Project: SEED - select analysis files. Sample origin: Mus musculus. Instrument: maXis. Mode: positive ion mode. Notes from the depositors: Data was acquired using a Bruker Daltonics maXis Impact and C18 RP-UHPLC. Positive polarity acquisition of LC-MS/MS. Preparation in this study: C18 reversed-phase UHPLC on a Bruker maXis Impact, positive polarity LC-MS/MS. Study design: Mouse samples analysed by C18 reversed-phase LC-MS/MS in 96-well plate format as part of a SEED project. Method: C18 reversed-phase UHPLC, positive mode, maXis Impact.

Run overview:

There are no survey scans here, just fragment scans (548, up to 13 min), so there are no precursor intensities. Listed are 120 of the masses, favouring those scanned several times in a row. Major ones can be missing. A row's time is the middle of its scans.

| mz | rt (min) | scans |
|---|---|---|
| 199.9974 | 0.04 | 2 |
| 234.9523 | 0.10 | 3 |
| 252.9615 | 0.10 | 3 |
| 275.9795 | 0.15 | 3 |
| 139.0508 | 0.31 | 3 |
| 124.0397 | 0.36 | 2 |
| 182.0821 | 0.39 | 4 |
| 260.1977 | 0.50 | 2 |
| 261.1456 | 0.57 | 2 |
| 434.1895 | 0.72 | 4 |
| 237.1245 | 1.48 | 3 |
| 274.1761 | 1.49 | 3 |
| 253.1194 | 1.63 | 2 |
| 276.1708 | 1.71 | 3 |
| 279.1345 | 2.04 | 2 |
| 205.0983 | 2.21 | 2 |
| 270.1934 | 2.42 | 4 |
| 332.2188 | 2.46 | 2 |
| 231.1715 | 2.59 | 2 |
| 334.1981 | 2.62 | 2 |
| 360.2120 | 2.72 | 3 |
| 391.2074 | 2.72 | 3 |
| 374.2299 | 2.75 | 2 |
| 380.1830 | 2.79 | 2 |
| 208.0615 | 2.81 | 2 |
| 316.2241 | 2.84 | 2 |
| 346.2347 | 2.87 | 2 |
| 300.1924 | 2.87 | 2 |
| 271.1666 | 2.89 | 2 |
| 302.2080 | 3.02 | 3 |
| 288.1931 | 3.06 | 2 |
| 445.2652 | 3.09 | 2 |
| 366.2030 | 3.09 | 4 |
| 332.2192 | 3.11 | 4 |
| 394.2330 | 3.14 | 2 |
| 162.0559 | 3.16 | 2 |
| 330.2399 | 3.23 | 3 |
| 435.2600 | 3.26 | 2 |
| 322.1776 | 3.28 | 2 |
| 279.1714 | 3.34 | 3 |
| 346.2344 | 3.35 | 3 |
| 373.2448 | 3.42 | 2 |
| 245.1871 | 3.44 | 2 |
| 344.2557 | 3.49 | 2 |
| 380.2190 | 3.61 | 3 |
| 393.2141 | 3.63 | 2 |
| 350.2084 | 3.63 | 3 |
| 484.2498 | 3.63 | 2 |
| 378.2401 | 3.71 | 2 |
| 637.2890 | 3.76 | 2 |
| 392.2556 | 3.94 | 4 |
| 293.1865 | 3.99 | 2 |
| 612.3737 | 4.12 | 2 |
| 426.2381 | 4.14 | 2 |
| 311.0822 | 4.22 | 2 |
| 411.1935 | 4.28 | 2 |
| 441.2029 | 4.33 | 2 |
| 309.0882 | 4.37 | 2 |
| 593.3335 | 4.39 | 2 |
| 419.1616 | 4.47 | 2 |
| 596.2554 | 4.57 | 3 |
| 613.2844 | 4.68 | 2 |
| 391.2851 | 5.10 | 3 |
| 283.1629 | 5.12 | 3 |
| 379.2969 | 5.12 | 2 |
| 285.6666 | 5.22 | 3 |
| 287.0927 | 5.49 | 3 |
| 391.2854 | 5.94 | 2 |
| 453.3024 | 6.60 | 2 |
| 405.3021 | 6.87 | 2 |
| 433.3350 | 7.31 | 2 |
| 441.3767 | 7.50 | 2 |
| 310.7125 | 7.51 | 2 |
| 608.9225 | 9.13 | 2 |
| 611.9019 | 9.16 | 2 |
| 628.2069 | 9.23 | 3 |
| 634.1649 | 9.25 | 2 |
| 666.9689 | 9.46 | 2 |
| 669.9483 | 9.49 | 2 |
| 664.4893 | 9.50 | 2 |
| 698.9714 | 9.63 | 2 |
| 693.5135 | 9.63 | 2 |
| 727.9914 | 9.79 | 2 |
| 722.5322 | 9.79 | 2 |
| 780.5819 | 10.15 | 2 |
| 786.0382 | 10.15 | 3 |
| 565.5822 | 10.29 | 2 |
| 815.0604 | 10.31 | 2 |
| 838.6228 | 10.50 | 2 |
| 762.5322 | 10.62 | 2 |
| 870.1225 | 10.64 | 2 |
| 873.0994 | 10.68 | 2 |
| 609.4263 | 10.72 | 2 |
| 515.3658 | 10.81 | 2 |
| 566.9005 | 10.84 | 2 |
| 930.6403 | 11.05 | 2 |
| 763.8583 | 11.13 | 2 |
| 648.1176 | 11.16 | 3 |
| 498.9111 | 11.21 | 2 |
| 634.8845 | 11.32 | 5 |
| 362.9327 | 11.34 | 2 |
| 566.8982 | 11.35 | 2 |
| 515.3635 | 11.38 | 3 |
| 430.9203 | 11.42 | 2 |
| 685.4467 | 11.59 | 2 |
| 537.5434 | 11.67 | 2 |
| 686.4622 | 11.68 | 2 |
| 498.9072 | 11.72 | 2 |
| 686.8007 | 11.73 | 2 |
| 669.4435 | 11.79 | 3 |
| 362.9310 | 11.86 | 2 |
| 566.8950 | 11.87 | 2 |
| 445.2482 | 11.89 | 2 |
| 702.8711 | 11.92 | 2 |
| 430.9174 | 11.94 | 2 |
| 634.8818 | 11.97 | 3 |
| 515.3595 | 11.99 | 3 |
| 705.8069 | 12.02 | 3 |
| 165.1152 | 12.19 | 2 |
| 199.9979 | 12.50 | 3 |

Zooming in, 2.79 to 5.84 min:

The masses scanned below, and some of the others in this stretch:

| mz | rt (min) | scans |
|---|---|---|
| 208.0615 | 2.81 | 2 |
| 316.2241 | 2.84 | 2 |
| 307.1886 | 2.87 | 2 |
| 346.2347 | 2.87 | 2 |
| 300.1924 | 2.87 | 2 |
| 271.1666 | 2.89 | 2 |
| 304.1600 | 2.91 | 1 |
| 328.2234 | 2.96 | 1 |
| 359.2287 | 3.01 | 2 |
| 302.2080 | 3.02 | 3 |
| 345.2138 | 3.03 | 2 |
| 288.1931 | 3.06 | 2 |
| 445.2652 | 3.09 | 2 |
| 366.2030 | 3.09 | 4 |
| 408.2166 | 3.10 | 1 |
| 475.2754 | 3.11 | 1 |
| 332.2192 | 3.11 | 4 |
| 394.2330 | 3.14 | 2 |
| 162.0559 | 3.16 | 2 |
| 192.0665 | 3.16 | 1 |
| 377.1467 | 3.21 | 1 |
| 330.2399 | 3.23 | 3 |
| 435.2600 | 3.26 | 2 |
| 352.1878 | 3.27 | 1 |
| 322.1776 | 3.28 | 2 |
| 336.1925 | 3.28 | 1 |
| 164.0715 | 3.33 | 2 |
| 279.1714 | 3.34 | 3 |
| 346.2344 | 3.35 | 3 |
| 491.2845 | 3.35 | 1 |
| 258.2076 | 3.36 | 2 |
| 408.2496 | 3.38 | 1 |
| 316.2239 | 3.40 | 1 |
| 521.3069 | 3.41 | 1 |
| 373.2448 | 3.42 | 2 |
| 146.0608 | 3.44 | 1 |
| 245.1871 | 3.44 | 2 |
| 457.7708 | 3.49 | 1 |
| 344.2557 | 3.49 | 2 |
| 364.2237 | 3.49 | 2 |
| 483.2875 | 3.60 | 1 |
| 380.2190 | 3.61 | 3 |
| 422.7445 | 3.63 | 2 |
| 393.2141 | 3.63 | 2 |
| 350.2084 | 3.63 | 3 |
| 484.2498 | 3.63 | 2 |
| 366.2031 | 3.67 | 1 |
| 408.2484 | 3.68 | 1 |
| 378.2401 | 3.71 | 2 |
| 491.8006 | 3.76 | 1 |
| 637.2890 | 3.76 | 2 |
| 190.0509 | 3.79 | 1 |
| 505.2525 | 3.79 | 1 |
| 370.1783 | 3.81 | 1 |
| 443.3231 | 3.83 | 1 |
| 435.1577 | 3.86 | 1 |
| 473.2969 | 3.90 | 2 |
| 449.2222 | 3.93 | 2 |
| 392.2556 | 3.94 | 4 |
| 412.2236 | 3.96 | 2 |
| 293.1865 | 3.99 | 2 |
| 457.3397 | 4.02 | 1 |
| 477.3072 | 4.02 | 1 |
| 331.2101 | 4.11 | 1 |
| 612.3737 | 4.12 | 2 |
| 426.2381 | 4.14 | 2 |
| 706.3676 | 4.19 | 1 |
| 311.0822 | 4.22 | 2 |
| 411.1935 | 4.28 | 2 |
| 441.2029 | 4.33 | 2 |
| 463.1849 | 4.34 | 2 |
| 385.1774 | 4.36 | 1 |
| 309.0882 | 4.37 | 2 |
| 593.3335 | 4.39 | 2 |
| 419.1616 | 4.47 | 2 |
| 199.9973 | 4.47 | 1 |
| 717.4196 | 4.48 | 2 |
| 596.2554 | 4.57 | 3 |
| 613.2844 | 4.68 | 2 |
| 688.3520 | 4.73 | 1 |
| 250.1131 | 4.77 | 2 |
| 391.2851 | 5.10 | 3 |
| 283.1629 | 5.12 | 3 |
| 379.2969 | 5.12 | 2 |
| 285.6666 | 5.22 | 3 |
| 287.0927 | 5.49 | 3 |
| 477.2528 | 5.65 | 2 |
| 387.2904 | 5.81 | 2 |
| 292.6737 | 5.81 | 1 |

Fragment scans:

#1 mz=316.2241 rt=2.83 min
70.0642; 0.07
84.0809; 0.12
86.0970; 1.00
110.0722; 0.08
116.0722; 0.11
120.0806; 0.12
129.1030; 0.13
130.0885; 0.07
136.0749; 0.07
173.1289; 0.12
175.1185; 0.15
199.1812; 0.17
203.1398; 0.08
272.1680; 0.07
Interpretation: C15H30N3O4+; most likely C15H29N3O4 as [M+H]+. No structure assigned. This scan alone may not settle the call.
Peak formulas, by exact mass:
84.0809: C5H10N+
86.0970: C5H12N+
110.0722: C5H8N3+
116.0722: C5H10NO2+
120.0806: C8H10N+
129.1030: C6H13N2O+
173.1289: C8H17N2O2+
199.1812: C11H23N2O+
203.1398: C9H19N2O3+

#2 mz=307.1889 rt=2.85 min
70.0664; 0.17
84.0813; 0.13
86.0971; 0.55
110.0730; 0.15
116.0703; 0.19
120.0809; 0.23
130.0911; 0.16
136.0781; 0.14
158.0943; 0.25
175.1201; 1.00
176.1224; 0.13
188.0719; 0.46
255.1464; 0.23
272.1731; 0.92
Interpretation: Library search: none. No confident formula. Fragments with one fitting formula: 120.0809 C8H10N+, 116.0703 C5H10NO2+, 86.0971 C5H12N+, 84.0813 C5H10N+, 70.0664 C4H8N+. Commonly read as 120.0809 (phenylalanine immonium), 86.0971 (leucine or isoleucine immonium), 70.0664 (proline immonium), though other structures fit.

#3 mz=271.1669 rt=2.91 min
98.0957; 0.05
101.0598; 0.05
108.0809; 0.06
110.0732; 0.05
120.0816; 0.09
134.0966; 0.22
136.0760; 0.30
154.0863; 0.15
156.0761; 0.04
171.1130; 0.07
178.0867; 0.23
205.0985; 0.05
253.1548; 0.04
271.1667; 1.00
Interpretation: Best ion formula, uncertain: C13H23N2O4+.
Peak formulas, by exact mass:
101.0598: C5H9O2+
108.0809: C7H10N+
120.0816: C8H10N+
134.0966: C9H12N+
136.0760: C8H10NO+
154.0863: C8H12NO2+
171.1130: C8H15N2O2+
178.0867: C10H12NO2+
205.0985: C11H13N2O2+
253.1548: C13H21N2O3+
271.1667: C13H23N2O4+ (precursor)

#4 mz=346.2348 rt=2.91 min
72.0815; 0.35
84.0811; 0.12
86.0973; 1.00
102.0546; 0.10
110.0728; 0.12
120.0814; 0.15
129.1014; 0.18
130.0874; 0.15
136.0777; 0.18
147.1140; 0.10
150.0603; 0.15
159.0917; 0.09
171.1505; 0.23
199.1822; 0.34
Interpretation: C16H32N3O5+; most likely C16H31N3O5 as [M+H]+. No structure assigned.
Peak formulas, by exact mass:
72.0815: C4H10N+
84.0811: C5H10N+
86.0973: C5H12N+
102.0546: C4H8NO2+
110.0728: C5H8N3+
120.0814: C8H10N+
130.0874: C6H12NO2+
147.1140: C6H15N2O2+
159.0917: C10H11N2+
171.1505: C9H19N2O+
199.1822: C11H23N2O+

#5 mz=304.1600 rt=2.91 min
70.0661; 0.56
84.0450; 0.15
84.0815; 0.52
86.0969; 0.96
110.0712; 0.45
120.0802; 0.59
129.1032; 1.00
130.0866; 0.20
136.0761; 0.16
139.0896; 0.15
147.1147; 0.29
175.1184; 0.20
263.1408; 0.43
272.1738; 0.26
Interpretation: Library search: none. No confident formula. Precursor loses C5H7NO3 to 175.1184. Fragments with one fitting formula: 110.0712 C5H8N3+, 86.0969 C5H12N+, 84.0815 C5H10N+, 84.0450 C4H6NO+, 70.0661 C4H8N+. Commonly read as 110.0712 (histidine immonium), 86.0969 (leucine or isoleucine immonium), 84.0815 (lysine or pipecolate immonium), though other structures fit.

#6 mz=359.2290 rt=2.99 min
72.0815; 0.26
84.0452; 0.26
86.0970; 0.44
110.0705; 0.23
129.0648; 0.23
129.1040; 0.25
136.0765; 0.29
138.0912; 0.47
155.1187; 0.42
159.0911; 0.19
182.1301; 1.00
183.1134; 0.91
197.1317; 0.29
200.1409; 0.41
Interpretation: [M+H]+ of C16H30N4O5; a weak lead is Gln-Val-Leu, CC(C)CC(NC(=O)C(NC(=O)C(N)CCC(N)=O)C(C)C)C(=O)O or something close to it.
Peak formulas, by exact mass:
72.0815: C4H10N+
84.0452: C4H6NO+
86.0970: C5H12N+
129.1040: C6H13N2O+
136.0765: C8H10NO+
155.1187: C8H15N2O+
182.1301: C9H16N3O+
183.1134: C9H15N2O2+
200.1409: C9H18N3O2+
Chance of each structure for C16H30N4O5 [M+H]+:
Gln-Val-Leu, CC(C)CC(NC(=O)C(NC(=O)C(N)CCC(N)=O)C(C)C)C(=O)O (28%)
Gln-Val-Ile, CCC(C)C(NC(=O)C(NC(=O)C(N)CCC(N)=O)C(C)C)C(=O)O (8%)
other (64%)

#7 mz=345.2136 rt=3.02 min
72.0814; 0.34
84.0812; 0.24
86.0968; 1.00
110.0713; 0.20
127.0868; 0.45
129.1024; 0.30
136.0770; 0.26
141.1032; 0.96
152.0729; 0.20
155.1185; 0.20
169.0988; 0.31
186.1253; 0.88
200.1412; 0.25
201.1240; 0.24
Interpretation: C15H29N4O5+; most likely C15H28N4O5 as [M+H]+. No structure assigned.
Peak formulas, by exact mass:
72.0814: C4H10N+
84.0812: C5H10N+
86.0968: C5H12N+
110.0713: C5H8N3+
127.0868: C6H11N2O+
129.1024: C6H13N2O+
136.0770: C8H10NO+
141.1032: C7H13N2O+
155.1185: C8H15N2O+
169.0988: C8H13N2O2+
186.1253: C8H16N3O2+
200.1412: C9H18N3O2+
201.1240: C9H17N2O3+
Chance of each structure for C15H28N4O5 [M+H]+:
Asn-Val-Leu, CC(C)CC(NC(=O)C(NC(=O)C(N)CC(N)=O)C(C)C)C(=O)O (19%)
Asn-Val-Ile, CCC(C)C(NC(=O)C(NC(=O)C(N)CC(N)=O)C(C)C)C(=O)O (5%)
other (76%)

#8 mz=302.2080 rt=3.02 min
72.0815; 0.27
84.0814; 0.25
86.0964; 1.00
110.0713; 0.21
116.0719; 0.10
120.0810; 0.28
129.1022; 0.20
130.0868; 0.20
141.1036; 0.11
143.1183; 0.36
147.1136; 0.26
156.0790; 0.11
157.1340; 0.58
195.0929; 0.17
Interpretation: C14H28N3O4+; most likely C14H27N3O4 as [M+H]+. No structure assigned. This scan alone may not settle the call.
Peak formulas, by exact mass:
72.0815: C4H10N+
84.0814: C5H10N+
86.0964: C5H12N+
110.0713: C5H8N3+
116.0719: C5H10NO2+
120.0810: C8H10N+
129.1022: C6H13N2O+
130.0868: C6H12NO2+
141.1036: C7H13N2O+
143.1183: C7H15N2O+
147.1136: C6H15N2O2+
157.1340: C8H17N2O+
Chance of each structure for C14H27N3O4 [M+H]+:
Ala-Leu-Val, CC(C)CC(NC(=O)C(C)N)C(=O)NC(C(=O)O)C(C)C (11%)
Ala-Ile-Val, CCC(C)C(NC(=O)C(C)N)C(=O)NC(C(=O)O)C(C)C (10%)
Leu-Ala-Val, CC(C)CC(N)C(=O)NC(C)C(=O)NC(C(=O)O)C(C)C (3%)
other (76%)

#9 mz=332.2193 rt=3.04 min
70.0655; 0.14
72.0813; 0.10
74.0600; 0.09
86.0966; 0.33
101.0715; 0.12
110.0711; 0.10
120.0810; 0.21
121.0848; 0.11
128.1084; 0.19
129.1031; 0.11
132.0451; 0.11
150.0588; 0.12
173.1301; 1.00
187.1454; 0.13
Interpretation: C15H30N3O5+; most likely C15H29N3O5 as [M+H]+. No structure assigned.
Peak formulas, by exact mass:
70.0655: C4H8N+
72.0813: C4H10N+
74.0600: C3H8NO+
86.0966: C5H12N+
101.0715: C4H9N2O+
110.0711: C5H8N3+
120.0810: C8H10N+
128.1084: C7H14NO+
129.1031: C6H13N2O+
132.0451: C8H6NO+
173.1301: C8H17N2O2+
187.1454: C9H19N2O2+
Chance of each structure for C15H29N3O5 [M+H]+:
Thr-Val-Ile, CCC(C)C(NC(=O)C(NC(=O)C(N)C(C)O)C(C)C)C(=O)O (19%)
Thr-Val-Leu, CC(C)CC(NC(=O)C(NC(=O)C(N)C(C)O)C(C)C)C(=O)O (17%)
other (64%)

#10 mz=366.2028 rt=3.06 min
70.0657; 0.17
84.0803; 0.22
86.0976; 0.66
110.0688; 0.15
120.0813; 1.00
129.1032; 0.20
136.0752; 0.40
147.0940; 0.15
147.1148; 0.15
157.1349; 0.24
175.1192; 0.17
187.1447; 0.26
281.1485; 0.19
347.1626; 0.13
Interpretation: C18H28N3O5+; most likely C18H27N3O5 as [M+H]+. No structure assigned. Likely class: Polypeptides.
Peak formulas, by exact mass:
70.0657: C4H8N+
84.0803: C5H10N+
86.0976: C5H12N+
120.0813: C8H10N+
129.1032: C6H13N2O+
147.1148: C6H15N2O2+
157.1349: C8H17N2O+
187.1447: C9H19N2O2+
Chance of each structure for C18H27N3O5 [M+H]+:
Leu-Phe-Ser, CC(C)CC(N)C(=O)NC(Cc1ccccc1)C(=O)NC(CO)C(=O)O (15%)
Leu-Ser-Phe, CC(C)CC(N)C(=O)NC(CO)C(=O)NC(Cc1ccccc1)C(=O)O (4%)
other (81%)

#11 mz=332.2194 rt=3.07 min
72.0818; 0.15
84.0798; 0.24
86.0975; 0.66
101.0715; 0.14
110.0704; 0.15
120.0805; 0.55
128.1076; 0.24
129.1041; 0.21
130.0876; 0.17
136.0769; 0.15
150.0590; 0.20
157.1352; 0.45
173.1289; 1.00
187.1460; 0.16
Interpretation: C15H30N3O5+; most likely C15H29N3O5 as [M+H]+. No structure assigned.
Peak formulas, by exact mass:
72.0818: C4H10N+
86.0975: C5H12N+
101.0715: C4H9N2O+
120.0805: C8H10N+
128.1076: C7H14NO+
130.0876: C6H12NO2+
136.0769: C8H10NO+
157.1352: C8H17N2O+
173.1289: C8H17N2O2+
187.1460: C9H19N2O2+

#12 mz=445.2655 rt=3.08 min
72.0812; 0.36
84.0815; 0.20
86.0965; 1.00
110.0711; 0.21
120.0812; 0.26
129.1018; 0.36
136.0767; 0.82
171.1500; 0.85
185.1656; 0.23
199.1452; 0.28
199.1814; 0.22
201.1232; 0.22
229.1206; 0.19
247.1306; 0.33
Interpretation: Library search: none. No confident formula. Fragments with one fitting formula: 120.0812 C8H10N+, 86.0965 C5H12N+, 84.0815 C5H10N+, 72.0812 C4H10N+. Commonly read as 120.0812 (phenylalanine immonium), 86.0965 (leucine or isoleucine immonium), 84.0815 (lysine or pipecolate immonium), though other structures fit.

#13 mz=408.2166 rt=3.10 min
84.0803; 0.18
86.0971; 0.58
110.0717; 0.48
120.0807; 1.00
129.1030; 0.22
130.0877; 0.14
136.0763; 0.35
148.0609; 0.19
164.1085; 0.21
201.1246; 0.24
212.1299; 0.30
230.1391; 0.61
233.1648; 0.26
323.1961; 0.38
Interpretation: C20H30N3O6+; most likely C20H29N3O6 as [M+H]+. No structure assigned.
Peak formulas, by exact mass:
84.0803: C5H10N+
86.0971: C5H12N+
110.0717: C5H8N3+
120.0807: C8H10N+
129.1030: C6H13N2O+
130.0877: C6H12NO2+
136.0763: C8H10NO+
148.0609: C5H10NO4+
164.1085: C10H14NO+
201.1246: C9H17N2O3+
212.1299: C11H18NO3+
230.1391: C11H20NO4+
Chance of each structure for C20H29N3O6 [M+H]+:
Leu-Phe-Glu, CC(C)CC(N)C(=O)NC(Cc1ccccc1)C(=O)NC(CCC(=O)O)C(=O)O (7%)
Phe-Leu-Glu, CC(C)CC(NC(=O)C(N)Cc1ccccc1)C(=O)NC(CCC(=O)O)C(=O)O (7%)
other (86%)

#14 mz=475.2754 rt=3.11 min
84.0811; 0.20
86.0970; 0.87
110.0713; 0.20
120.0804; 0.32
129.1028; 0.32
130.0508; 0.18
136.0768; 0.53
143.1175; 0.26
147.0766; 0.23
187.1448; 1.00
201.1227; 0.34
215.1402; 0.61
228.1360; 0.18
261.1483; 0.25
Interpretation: Best ion formula, uncertain: C21H39N4O8+. This scan alone may not settle the call.
Peak formulas, by exact mass:
84.0811: C5H10N+
86.0970: C5H12N+
110.0713: C5H8N3+
129.1028: C6H13N2O+
130.0508: C5H8NO3+
136.0768: C8H10NO+
147.0766: C5H11N2O3+
187.1448: C9H19N2O2+
215.1402: C10H19N2O3+
228.1360: C10H18N3O3+
261.1483: C14H19N3O2+•

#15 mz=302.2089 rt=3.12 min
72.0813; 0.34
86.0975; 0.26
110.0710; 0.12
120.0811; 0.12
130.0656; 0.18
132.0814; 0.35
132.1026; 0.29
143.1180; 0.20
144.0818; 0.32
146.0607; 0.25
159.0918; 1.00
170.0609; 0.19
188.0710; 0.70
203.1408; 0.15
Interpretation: Best ion formula, uncertain: C14H28N3O4+.
Peak formulas, by exact mass:
72.0813: C4H10N+
86.0975: C5H12N+
110.0710: C5H8N3+
120.0811: C8H10N+
130.0656: C9H8N+
132.0814: C9H10N+
132.1026: C6H14NO2+
143.1180: C7H15N2O+
144.0818: C10H10N+
146.0607: C9H8NO+
159.0918: C10H11N2+
203.1408: C9H19N2O3+

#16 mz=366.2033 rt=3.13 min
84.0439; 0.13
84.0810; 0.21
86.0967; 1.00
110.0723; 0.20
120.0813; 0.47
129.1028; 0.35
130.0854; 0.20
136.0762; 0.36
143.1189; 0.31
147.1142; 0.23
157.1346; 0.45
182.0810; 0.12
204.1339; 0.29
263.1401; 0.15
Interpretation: [M+H]+ of C18H27N3O5; a weak lead is Ala-Leu-Tyr, CC(C)CC(NC(=O)C(C)N)C(=O)NC(Cc1ccc(O)cc1)C(=O)O or something close to it.
Peak formulas, by exact mass:
84.0439: C4H6NO+
84.0810: C5H10N+
86.0967: C5H12N+
110.0723: C5H8N3+
120.0813: C8H10N+
129.1028: C6H13N2O+
136.0762: C8H10NO+
143.1189: C7H15N2O+
147.1142: C6H15N2O2+
157.1346: C8H17N2O+
263.1401: C14H19N2O3+
Chance of each structure for C18H27N3O5 [M+H]+:
Ala-Leu-Tyr, CC(C)CC(NC(=O)C(C)N)C(=O)NC(Cc1ccc(O)cc1)C(=O)O (6%)
Leu-Ala-Tyr, CC(C)CC(N)C(=O)NC(C)C(=O)NC(Cc1ccc(O)cc1)C(=O)O (6%)
Ile-Ala-Tyr, CCC(C)C(N)C(=O)NC(C)C(=O)NC(Cc1ccc(O)cc1)C(=O)O (5%)
Ala-Ile-Tyr, CCC(C)C(NC(=O)C(C)N)C(=O)NC(Cc1ccc(O)cc1)C(=O)O (4%)
other (79%)

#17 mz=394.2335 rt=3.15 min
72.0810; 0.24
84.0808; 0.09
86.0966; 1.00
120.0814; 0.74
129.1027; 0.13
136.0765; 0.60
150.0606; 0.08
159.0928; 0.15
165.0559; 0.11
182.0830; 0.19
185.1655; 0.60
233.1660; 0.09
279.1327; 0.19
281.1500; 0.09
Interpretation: [M+H]+ of C20H31N3O5; a weak lead is Leu-Val-Tyr, CC(C)CC(N)C(=O)NC(C(=O)NC(Cc1ccc(O)cc1)C(=O)O)C(C)C or something close to it.
Peak formulas, by exact mass:
72.0810: C4H10N+
84.0808: C5H10N+
86.0966: C5H12N+
120.0814: C8H10N+
129.1027: C6H13N2O+
136.0765: C8H10NO+
159.0928: C10H11N2+
165.0559: C9H9O3+
182.0830: C9H12NO3+
185.1655: C10H21N2O+
233.1660: C14H21N2O+
281.1500: C14H21N2O4+

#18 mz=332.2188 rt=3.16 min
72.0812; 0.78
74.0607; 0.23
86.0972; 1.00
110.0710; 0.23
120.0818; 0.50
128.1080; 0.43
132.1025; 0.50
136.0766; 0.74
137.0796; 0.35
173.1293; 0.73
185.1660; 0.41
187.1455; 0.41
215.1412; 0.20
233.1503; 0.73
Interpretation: C15H30N3O5+; most likely C15H29N3O5 as [M+H]+. No structure assigned.
Peak formulas, by exact mass:
72.0812: C4H10N+
74.0607: C3H8NO+
86.0972: C5H12N+
110.0710: C5H8N3+
120.0818: C8H10N+
128.1080: C7H14NO+
132.1025: C6H14NO2+
136.0766: C8H10NO+
173.1293: C8H17N2O2+
185.1660: C10H21N2O+
187.1455: C9H19N2O2+
215.1412: C10H19N2O3+
233.1503: C10H21N2O4+

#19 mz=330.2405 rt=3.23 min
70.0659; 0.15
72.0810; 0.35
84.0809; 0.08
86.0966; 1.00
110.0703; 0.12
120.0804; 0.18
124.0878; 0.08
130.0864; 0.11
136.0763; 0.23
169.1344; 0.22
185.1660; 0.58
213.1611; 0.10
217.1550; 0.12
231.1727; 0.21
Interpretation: C16H32N3O4+; most likely C16H31N3O4 as [M+H]+. No structure assigned.
Peak formulas, by exact mass:
70.0659: C4H8N+
72.0810: C4H10N+
84.0809: C5H10N+
86.0966: C5H12N+
124.0878: C6H10N3+
130.0864: C6H12NO2+
136.0763: C8H10NO+
169.1344: C9H17N2O+
185.1660: C10H21N2O+
213.1611: C11H21N2O2+
217.1550: C10H21N2O3+
231.1727: C11H23N2O3+
Chance of each structure for C16H31N3O4 [M+H]+:
Leu-Val-Val, CC(C)CC(N)C(=O)NC(C(=O)NC(C(=O)O)C(C)C)C(C)C (11%)
Ile-Val-Val, CCC(C)C(N)C(=O)NC(C(=O)NC(C(=O)O)C(C)C)C(C)C (5%)
Val-Ile-Val, CCC(C)C(NC(=O)C(N)C(C)C)C(=O)NC(C(=O)O)C(C)C (5%)
Val-Leu-Val, CC(C)CC(NC(=O)C(N)C(C)C)C(=O)NC(C(=O)O)C(C)C (3%)
other (76%)

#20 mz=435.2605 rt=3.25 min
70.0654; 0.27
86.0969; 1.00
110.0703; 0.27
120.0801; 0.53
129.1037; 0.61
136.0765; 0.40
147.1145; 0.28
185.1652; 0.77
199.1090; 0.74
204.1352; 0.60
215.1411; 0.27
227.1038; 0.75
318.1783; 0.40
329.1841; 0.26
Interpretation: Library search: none. No confident formula. Fragments with one fitting formula: 129.1037 C6H13N2O+, 86.0969 C5H12N+, 70.0654 C4H8N+. Commonly read as 86.0969 (leucine or isoleucine immonium), 70.0654 (proline immonium), though other structures fit.

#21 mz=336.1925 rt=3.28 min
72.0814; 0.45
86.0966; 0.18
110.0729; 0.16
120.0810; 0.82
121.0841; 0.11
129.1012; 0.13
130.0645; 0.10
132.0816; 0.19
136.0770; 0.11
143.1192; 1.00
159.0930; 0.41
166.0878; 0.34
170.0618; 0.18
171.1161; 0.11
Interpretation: C17H26N3O4+; most likely C17H25N3O4 as [M+H]+. No structure assigned.
Peak formulas, by exact mass:
72.0814: C4H10N+
86.0966: C5H12N+
110.0729: C5H8N3+
120.0810: C8H10N+
132.0816: C9H10N+
136.0770: C8H10NO+
143.1192: C7H15N2O+
159.0930: C10H11N2+
166.0878: C9H12NO2+
170.0618: C11H8NO+
Chance of each structure for C17H25N3O4 [M+H]+:
Gly-Leu-Phe, CC(C)CC(NC(=O)CN)C(=O)NC(Cc1ccccc1)C(=O)O (14%)
Ala-Val-Phe, CC(N)C(=O)NC(C(=O)NC(Cc1ccccc1)C(=O)O)C(C)C (6%)
Val-Ala-Phe, CC(NC(=O)C(N)C(C)C)C(=O)NC(Cc1ccccc1)C(=O)O (6%)
Leu-Gly-Phe, CC(C)CC(N)C(=O)NCC(=O)NC(Cc1ccccc1)C(=O)O (3%)
other (71%)

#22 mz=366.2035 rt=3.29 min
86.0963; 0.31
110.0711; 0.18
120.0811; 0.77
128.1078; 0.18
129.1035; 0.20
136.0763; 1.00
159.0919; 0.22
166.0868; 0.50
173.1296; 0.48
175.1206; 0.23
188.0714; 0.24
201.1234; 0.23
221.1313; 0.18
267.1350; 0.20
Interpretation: C18H28N3O5+; most likely C18H27N3O5 as [M+H]+. No structure assigned.
Peak formulas, by exact mass:
86.0963: C5H12N+
110.0711: C5H8N3+
120.0811: C8H10N+
128.1078: C7H14NO+
129.1035: C6H13N2O+
136.0763: C8H10NO+
159.0919: C10H11N2+
166.0868: C9H12NO2+
173.1296: C8H17N2O2+
188.0714: C11H10NO2+
201.1234: C9H17N2O3+
221.1313: C12H17N2O2+
267.1350: C13H19N2O4+
Chance of each structure for C18H27N3O5 [M+H]+:
Val-Thr-Phe, CC(C)C(N)C(=O)NC(C(=O)NC(Cc1ccccc1)C(=O)O)C(C)O (11%)
Thr-Val-Phe, CC(C)C(NC(=O)C(N)C(C)O)C(=O)NC(Cc1ccccc1)C(=O)O (7%)
other (82%)

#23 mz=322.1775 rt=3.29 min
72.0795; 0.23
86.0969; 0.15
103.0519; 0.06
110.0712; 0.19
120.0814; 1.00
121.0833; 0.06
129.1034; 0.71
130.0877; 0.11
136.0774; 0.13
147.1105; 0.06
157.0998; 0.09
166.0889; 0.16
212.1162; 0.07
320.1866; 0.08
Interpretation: C16H24N3O4+; most likely C16H23N3O4 as [M+H]+. No structure assigned.
Peak formulas, by exact mass:
86.0969: C5H12N+
103.0519: C3H7N2O2+
110.0712: C5H8N3+
120.0814: C8H10N+
129.1034: C6H13N2O+
130.0877: C6H12NO2+
136.0774: C8H10NO+

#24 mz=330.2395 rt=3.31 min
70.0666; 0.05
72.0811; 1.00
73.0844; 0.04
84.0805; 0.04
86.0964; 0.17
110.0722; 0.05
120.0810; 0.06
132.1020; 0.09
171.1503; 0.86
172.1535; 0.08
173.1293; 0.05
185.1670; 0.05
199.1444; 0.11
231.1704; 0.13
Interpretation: C16H32N3O4+; most likely C16H31N3O4 as [M+H]+. No structure assigned.
Peak formulas, by exact mass:
70.0666: C4H8N+
72.0811: C4H10N+
86.0964: C5H12N+
110.0722: C5H8N3+
120.0810: C8H10N+
132.1020: C6H14NO2+
171.1503: C9H19N2O+
173.1293: C8H17N2O2+
185.1670: C10H21N2O+
199.1444: C10H19N2O2+
231.1704: C11H23N2O3+
Chance of each structure for C16H31N3O4 [M+H]+:
Val-Val-Leu, CC(C)CC(NC(=O)C(NC(=O)C(N)C(C)C)C(C)C)C(=O)O (29%)
Val-Val-Ile, CCC(C)C(NC(=O)C(NC(=O)C(N)C(C)C)C(C)C)C(=O)O (18%)
other (53%)

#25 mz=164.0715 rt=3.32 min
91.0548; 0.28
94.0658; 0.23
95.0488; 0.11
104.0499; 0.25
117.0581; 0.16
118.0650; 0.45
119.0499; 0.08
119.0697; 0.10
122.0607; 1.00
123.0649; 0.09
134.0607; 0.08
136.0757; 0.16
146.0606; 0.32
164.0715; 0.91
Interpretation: C9H10NO2+; most likely C9H9NO2 as [M+H]+. No structure assigned.
Peak formulas, by exact mass:
91.0548: C7H7+
94.0658: C6H8N+
95.0488: C6H7O+
104.0499: C7H6N+
117.0581: C8H7N+•
118.0650: C8H8N+
119.0499: C8H7O+
122.0607: C7H8NO+
134.0607: C8H8NO+
136.0757: C8H10NO+
146.0606: C9H8NO+
164.0715: C9H10NO2+ (precursor)
Chance of each structure for C9H9NO2 [M+H]+:
O=C1CCc2cccc(O)c2N1 (25%)
5-hydroxy-3,4-dihydro-2(1h)-quinolinone, O=C1CCc2c(O)cccc2N1 (11%)
O=C1CCc2cc(O)ccc2N1 (6%)
other (58%)

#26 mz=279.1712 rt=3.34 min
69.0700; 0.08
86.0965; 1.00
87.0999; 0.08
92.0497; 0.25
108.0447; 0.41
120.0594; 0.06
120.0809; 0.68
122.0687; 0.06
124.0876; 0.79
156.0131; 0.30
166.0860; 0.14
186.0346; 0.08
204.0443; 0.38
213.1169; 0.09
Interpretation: [M+H]+ of C15H22N2O3; a weak lead is H-Ile-Phe, CCC(C)C(N)C(=O)NC(Cc1ccccc1)C(=O)O or something close to it. Likely class: Carboxylic acids and derivatives.
Peak formulas, by exact mass:
69.0700: C5H9+
86.0965: C5H12N+
92.0497: C6H6N+
108.0447: C6H6NO+
120.0809: C8H10N+
Chance of each structure for C15H22N2O3 [M+H]+:
H-Ile-Phe, CCC(C)C(N)C(=O)NC(Cc1ccccc1)C(=O)O (26%)
H-Leu-Phe-OH, CC(C)CC(N)C(=O)NC(Cc1ccccc1)C(=O)O (7%)
other (67%)

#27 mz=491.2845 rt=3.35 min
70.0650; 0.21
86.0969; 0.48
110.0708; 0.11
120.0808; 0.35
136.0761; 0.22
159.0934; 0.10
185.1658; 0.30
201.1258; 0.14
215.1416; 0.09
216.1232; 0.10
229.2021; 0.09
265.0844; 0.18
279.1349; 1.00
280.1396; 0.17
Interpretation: C25H39N4O6+; most likely C25H38N4O6 as [M+H]+. No structure assigned.
Peak formulas, by exact mass:
70.0650: C4H8N+
86.0969: C5H12N+
120.0808: C8H10N+
136.0761: C8H10NO+
159.0934: C10H11N2+
185.1658: C10H21N2O+
201.1258: C9H17N2O3+
215.1416: C10H19N2O3+
265.0844: C12H13N2O5+
279.1349: C14H19N2O4+

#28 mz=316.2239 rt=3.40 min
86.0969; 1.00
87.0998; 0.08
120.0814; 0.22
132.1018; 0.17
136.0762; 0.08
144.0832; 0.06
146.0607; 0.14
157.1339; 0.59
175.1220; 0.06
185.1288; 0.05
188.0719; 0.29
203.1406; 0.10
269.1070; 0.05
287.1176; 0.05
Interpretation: C15H30N3O4+; most likely C15H29N3O4 as [M+H]+. No structure assigned.
Peak formulas, by exact mass:
86.0969: C5H12N+
120.0814: C8H10N+
132.1018: C6H14NO2+
136.0762: C8H10NO+
146.0607: C9H8NO+
157.1339: C8H17N2O+
185.1288: C9H17N2O2+
203.1406: C9H19N2O3+
Chance of each structure for C15H29N3O4 [M+H]+:
Leu-Ala-Leu, CC(C)CC(N)C(=O)NC(C)C(=O)NC(CC(C)C)C(=O)O (13%)
Leu-Ala-Ile, CCC(C)C(NC(=O)C(C)NC(=O)C(N)CC(C)C)C(=O)O (4%)
Ile-Ala-Leu, CCC(C)C(N)C(=O)NC(C)C(=O)NC(CC(C)C)C(=O)O (4%)
Ile-Ala-Ile, CCC(C)C(N)C(=O)NC(C)C(=O)NC(C(=O)O)C(C)CC (3%)
other (76%)

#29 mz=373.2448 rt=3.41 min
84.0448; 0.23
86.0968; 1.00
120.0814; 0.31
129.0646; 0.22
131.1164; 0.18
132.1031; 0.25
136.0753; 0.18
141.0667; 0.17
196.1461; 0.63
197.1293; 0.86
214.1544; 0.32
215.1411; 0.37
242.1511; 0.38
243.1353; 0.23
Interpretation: [M+H]+ of C17H32N4O5; a weak lead is Gln-Leu-Ile, CCC(C)C(NC(=O)C(CC(C)C)NC(=O)C(N)CCC(N)=O)C(=O)O or something close to it.
Peak formulas, by exact mass:
84.0448: C4H6NO+
86.0968: C5H12N+
120.0814: C8H10N+
132.1031: C6H14NO2+
136.0753: C6H8N4+•
141.0667: C6H9N2O2+
196.1461: C10H18N3O+
197.1293: C10H17N2O2+
215.1411: C10H19N2O3+
242.1511: C11H20N3O3+
243.1353: C11H19N2O4+

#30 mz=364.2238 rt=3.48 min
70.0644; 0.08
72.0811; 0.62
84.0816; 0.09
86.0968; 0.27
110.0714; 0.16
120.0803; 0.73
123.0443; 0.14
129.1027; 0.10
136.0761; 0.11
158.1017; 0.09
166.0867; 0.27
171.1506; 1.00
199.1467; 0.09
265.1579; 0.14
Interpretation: C19H30N3O4+; most likely C19H29N3O4 as [M+H]+. No structure assigned.
Peak formulas, by exact mass:
72.0811: C4H10N+
84.0816: C5H10N+
86.0968: C5H12N+
110.0714: C5H8N3+
123.0443: C7H7O2+
129.1027: C6H13N2O+
136.0761: C8H10NO+
166.0867: C9H12NO2+
171.1506: C9H19N2O+
265.1579: C14H21N2O3+
Chance of each structure for C19H29N3O4 [M+H]+:
Val-Val-Phe, CC(C)C(N)C(=O)NC(C(=O)NC(Cc1ccccc1)C(=O)O)C(C)C (29%)
other (71%)

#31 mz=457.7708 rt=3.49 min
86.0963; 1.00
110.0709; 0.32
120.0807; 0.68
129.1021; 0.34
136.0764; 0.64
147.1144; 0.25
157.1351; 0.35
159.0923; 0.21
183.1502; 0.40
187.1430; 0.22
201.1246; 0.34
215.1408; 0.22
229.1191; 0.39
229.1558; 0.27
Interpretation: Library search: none. No confident formula. Fragments with one fitting formula: 159.0923 C10H11N2+, 157.1351 C8H17N2O+, 120.0807 C8H10N+, 86.0963 C5H12N+. Commonly read as 159.0923 (tryptophan immonium), 120.0807 (phenylalanine immonium), 86.0963 (leucine or isoleucine immonium), though other structures fit.

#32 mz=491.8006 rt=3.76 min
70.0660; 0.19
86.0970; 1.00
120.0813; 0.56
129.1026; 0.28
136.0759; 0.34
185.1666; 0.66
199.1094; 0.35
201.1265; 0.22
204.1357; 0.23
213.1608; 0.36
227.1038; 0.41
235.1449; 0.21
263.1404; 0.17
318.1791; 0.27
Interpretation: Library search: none. No confident formula. Fragments with one fitting formula: 120.0813 C8H10N+, 86.0970 C5H12N+, 70.0660 C4H8N+. Commonly read as 120.0813 (phenylalanine immonium), 86.0970 (leucine or isoleucine immonium), 70.0660 (proline immonium), though other structures fit.

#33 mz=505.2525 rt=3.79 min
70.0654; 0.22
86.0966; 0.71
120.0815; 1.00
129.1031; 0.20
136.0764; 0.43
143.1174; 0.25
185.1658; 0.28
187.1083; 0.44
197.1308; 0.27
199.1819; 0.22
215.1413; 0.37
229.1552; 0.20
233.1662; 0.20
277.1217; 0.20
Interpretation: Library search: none. No confident formula. Fragments with one fitting formula: 120.0815 C8H10N+, 86.0966 C5H12N+, 70.0654 C4H8N+. Commonly read as 120.0815 (phenylalanine immonium), 86.0966 (leucine or isoleucine immonium), 70.0654 (proline immonium), though other structures fit.

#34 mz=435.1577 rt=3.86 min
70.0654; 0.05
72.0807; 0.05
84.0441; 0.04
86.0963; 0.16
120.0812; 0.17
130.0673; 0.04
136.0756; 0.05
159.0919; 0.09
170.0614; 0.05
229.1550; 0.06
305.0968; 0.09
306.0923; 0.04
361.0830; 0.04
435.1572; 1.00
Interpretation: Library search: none. No confident formula. Fragments with one fitting formula: 159.0919 C10H11N2+, 120.0812 C8H10N+, 86.0963 C5H12N+, 84.0441 C4H6NO+, 72.0807 C4H10N+, 70.0654 C4H8N+. Commonly read as 159.0919 (tryptophan immonium), 120.0812 (phenylalanine immonium), 86.0963 (leucine or isoleucine immonium), though other structures fit.

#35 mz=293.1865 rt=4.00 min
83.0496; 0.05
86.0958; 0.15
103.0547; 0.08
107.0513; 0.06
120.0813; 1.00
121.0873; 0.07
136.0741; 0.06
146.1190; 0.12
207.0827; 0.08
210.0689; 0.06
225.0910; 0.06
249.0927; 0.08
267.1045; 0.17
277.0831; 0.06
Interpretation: C16H25N2O3+; most likely C16H24N2O3 as [M+H]+. No structure assigned.
Peak formulas, by exact mass:
83.0496: C5H7O+
103.0547: C8H7+
120.0813: C8H10N+
146.1190: C7H16NO2+
Chance of each structure for C16H24N2O3 [M+H]+:
COC(=O)C(CC(C)C)NC(=O)C(N)Cc1ccccc1 (11%)
COC(=O)C(Cc1ccccc1)NC(=O)C(N)CC(C)C (5%)
other (84%)

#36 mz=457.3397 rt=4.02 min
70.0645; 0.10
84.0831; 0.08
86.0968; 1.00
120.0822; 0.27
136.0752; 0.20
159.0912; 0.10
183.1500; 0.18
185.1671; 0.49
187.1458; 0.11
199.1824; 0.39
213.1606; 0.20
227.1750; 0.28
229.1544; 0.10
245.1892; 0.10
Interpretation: C23H45N4O5+; most likely C23H44N4O5 as [M+H]+. No structure assigned.
Peak formulas, by exact mass:
86.0968: C5H12N+
120.0822: C8H10N+
136.0752: C6H8N4+•
183.1500: C10H19N2O+
185.1671: C10H21N2O+
187.1458: C9H19N2O2+
199.1824: C11H23N2O+
213.1606: C11H21N2O2+
245.1892: C15H23N3+•

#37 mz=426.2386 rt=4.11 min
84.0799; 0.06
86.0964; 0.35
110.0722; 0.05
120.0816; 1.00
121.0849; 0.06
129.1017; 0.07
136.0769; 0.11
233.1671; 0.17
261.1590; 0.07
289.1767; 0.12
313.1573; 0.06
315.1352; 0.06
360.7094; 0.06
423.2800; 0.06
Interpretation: C24H32N3O4+; most likely C24H31N3O4 as [M+H]+. No structure assigned.
Peak formulas, by exact mass:
86.0964: C5H12N+
110.0722: C5H8N3+
120.0816: C8H10N+
136.0769: C8H10NO+
233.1671: C14H21N2O+
313.1573: C18H21N2O3+
315.1352: C17H19N2O4+
Chance of each structure for C24H31N3O4 [M+H]+:
Phe-Leu-Phe, CC(C)CC(NC(=O)C(N)Cc1ccccc1)C(=O)NC(Cc1ccccc1)C(=O)O (25%)
Leu-Phe-Phe, CC(C)CC(N)C(=O)NC(Cc1ccccc1)C(=O)NC(Cc1ccccc1)C(=O)O (17%)
Phe-Ile-Phe, CCC(C)C(NC(=O)C(N)Cc1ccccc1)C(=O)NC(Cc1ccccc1)C(=O)O (6%)
Phe-Phe-Leu, CC(C)CC(NC(=O)C(Cc1ccccc1)NC(=O)C(N)Cc1ccccc1)C(=O)O (5%)
other (47%)

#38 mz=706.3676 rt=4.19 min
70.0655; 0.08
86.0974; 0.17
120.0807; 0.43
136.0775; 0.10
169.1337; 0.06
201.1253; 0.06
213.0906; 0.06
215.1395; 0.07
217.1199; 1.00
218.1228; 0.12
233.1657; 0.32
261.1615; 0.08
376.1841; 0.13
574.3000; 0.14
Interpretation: Ion C43H49FN3O5+; neutral C43H48FN3O5, RDBE 21; structure open.
Peak formulas, by exact mass:
70.0655: C4H8N+
86.0974: C5H12N+
120.0807: C8H10N+
169.1337: C9H17N2O+
201.1253: C9H17N2O3+
215.1395: C10H19N2O3+
217.1199: C9H17N2O4+
233.1657: C14H21N2O+

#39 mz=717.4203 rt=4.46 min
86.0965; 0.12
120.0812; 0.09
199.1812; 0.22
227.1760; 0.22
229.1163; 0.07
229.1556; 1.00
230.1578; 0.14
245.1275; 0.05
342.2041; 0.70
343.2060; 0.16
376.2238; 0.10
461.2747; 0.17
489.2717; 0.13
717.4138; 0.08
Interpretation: C36H57N6O9+; most likely C36H56N6O9 as [M+H]+. No structure assigned.
Peak formulas, by exact mass:
86.0965: C5H12N+
120.0812: C8H10N+
199.1812: C11H23N2O+
227.1760: C12H23N2O2+
229.1163: C5H17N4O6+
229.1556: C11H21N2O3+
342.2041: C16H28N3O5+

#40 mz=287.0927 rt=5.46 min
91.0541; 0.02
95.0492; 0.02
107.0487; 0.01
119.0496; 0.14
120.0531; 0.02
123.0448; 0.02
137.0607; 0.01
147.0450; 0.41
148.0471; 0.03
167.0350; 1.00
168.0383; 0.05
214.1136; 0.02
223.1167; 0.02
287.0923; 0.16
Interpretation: [M+H]+ of Sakuranetin (C16H14O5); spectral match. COc1cc(O)c2c(c1)OC(c1ccc(O)cc1)CC2=O.
Peak formulas, by exact mass:
91.0541: C7H7+ benzyl/tropylium
95.0492: C6H7O+ (piece *c1ccc(O)cc1)
119.0496: C8H7O+
123.0448: C7H7O2+
147.0450: C9H7O2+
167.0350: C8H7O4+
287.0923: C16H15O5+ (precursor)

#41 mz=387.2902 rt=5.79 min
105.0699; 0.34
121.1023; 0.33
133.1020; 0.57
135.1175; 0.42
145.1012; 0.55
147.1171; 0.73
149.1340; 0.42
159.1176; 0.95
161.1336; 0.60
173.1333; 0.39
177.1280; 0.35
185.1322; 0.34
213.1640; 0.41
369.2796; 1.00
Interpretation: Composition C25H39O3+; not identified further. Likely class: Steroids and steroid derivatives.
Peak formulas, by exact mass:
105.0699: C8H9+
121.1023: C9H13+
133.1020: C10H13+
135.1175: C10H15+
145.1012: C11H13+
147.1171: C11H15+
149.1340: C11H17+
159.1176: C12H15+
161.1336: C12H17+
173.1333: C13H17+
177.1280: C12H17O+
213.1640: C16H21+
369.2796: C25H37O2+

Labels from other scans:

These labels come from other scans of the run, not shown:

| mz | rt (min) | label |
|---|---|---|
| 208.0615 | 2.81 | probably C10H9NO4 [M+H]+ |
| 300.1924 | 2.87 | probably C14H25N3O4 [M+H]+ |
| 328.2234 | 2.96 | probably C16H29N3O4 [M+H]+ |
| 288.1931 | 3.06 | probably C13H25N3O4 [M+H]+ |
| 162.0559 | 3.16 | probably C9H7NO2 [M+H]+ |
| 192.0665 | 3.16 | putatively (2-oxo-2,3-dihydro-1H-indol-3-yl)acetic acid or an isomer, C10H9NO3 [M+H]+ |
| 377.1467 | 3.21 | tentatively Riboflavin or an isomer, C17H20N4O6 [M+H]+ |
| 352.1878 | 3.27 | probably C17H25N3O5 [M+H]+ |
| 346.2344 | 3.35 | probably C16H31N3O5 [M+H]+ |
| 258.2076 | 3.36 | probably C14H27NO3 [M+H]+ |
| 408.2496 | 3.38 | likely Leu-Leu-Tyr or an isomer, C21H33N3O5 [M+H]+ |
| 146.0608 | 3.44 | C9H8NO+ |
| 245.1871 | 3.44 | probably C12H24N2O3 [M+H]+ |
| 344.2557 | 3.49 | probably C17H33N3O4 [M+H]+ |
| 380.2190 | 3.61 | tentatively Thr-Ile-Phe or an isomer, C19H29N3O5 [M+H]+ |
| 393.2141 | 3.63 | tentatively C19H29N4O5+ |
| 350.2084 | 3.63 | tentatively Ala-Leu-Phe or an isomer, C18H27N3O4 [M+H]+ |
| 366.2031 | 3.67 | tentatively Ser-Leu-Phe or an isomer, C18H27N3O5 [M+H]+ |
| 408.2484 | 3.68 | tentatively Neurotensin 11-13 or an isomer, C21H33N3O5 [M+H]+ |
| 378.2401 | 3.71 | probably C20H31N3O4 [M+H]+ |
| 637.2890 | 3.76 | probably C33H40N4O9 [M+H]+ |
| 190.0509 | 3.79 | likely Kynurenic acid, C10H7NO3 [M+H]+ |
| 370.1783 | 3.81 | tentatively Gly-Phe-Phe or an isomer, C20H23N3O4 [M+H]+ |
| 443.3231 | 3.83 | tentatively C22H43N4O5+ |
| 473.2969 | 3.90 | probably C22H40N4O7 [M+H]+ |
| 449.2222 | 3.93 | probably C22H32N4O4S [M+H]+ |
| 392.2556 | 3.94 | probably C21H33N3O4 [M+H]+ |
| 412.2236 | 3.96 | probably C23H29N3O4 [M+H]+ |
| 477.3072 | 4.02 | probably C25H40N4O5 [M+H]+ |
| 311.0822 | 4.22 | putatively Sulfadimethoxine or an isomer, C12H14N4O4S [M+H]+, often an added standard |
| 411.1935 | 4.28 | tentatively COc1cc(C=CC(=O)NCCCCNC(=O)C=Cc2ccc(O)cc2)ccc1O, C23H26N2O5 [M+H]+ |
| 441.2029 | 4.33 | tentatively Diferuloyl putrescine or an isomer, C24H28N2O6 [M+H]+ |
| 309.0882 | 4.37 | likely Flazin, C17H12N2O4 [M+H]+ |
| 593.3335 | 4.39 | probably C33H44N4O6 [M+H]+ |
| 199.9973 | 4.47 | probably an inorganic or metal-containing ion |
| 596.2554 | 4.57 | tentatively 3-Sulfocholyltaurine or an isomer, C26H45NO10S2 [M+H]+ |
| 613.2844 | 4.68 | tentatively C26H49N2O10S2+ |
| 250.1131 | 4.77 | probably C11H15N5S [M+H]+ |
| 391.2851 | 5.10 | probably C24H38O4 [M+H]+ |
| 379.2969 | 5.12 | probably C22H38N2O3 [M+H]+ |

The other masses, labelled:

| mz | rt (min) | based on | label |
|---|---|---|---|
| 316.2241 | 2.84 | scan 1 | probably C15H29N3O4 [M+H]+ |
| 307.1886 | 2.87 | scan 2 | not assigned |
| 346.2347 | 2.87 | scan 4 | probably C16H31N3O5 [M+H]+ |
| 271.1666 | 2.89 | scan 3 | tentatively C13H23N2O4+ |
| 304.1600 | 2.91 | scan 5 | not assigned |
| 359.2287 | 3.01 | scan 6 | tentatively Gln-Val-Leu or an isomer, C16H30N4O5 [M+H]+ |
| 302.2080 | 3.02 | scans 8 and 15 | probably C14H27N3O4 [M+H]+ |
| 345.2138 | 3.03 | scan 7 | probably C15H28N4O5 [M+H]+ |
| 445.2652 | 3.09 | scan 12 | not assigned |
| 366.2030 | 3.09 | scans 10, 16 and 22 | tentatively Ala-Leu-Tyr or an isomer, C18H27N3O5 [M+H]+ |
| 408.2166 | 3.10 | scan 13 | probably C20H29N3O6 [M+H]+ |
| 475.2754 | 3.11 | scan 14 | tentatively C21H39N4O8+ |
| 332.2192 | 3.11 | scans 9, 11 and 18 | probably C15H29N3O5 [M+H]+ |
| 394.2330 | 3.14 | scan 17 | tentatively Leu-Val-Tyr or an isomer, C20H31N3O5 [M+H]+ |
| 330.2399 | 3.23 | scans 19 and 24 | probably C16H31N3O4 [M+H]+ |
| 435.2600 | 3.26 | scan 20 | not assigned |
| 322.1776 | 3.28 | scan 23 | probably C16H23N3O4 [M+H]+ |
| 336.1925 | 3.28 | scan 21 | probably C17H25N3O4 [M+H]+ |
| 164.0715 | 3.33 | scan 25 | probably C9H9NO2 [M+H]+ |
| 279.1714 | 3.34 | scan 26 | tentatively H-Ile-Phe or an isomer, C15H22N2O3 [M+H]+ |
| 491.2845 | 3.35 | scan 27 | probably C25H38N4O6 [M+H]+ |
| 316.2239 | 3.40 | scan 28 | probably C15H29N3O4 [M+H]+ |
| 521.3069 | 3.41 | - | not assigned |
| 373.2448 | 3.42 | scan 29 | tentatively Gln-Leu-Ile or an isomer, C17H32N4O5 [M+H]+ |
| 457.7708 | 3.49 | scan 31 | not assigned |
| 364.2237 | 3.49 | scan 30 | probably C19H29N3O4 [M+H]+ |
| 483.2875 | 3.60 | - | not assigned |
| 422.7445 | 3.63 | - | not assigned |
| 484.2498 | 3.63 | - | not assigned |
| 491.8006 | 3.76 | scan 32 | not assigned |
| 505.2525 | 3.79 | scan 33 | not assigned |
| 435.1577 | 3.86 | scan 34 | not assigned |
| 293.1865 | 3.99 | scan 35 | probably C16H24N2O3 [M+H]+ |
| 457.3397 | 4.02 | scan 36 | probably C23H44N4O5 [M+H]+ |
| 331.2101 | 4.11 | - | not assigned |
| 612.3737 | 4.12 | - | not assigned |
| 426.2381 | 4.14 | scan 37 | probably C24H31N3O4 [M+H]+ |
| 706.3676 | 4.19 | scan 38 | C43H49FN3O5+ |
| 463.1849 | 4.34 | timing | probably [M+Na]+ of the molecule that gives 441.2029 (tentatively Diferuloyl putrescine or an isomer) |
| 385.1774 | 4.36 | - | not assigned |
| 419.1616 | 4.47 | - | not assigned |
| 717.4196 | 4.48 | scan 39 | probably C36H56N6O9 [M+H]+ |
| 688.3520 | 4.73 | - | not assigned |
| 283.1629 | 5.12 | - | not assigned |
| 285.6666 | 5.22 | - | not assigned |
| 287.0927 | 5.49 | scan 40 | putatively Sakuranetin, C16H14O5 [M+H]+ |
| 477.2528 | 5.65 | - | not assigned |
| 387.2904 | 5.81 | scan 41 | C25H39O3+ |
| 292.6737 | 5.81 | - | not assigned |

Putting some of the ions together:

- At 4.33 min, 2 masses probably come from one molecule, tentatively Diferuloyl putrescine or an isomer (C24H28N2O6): 441.2029 [M+H]+ and 463.1849 [M+Na]+.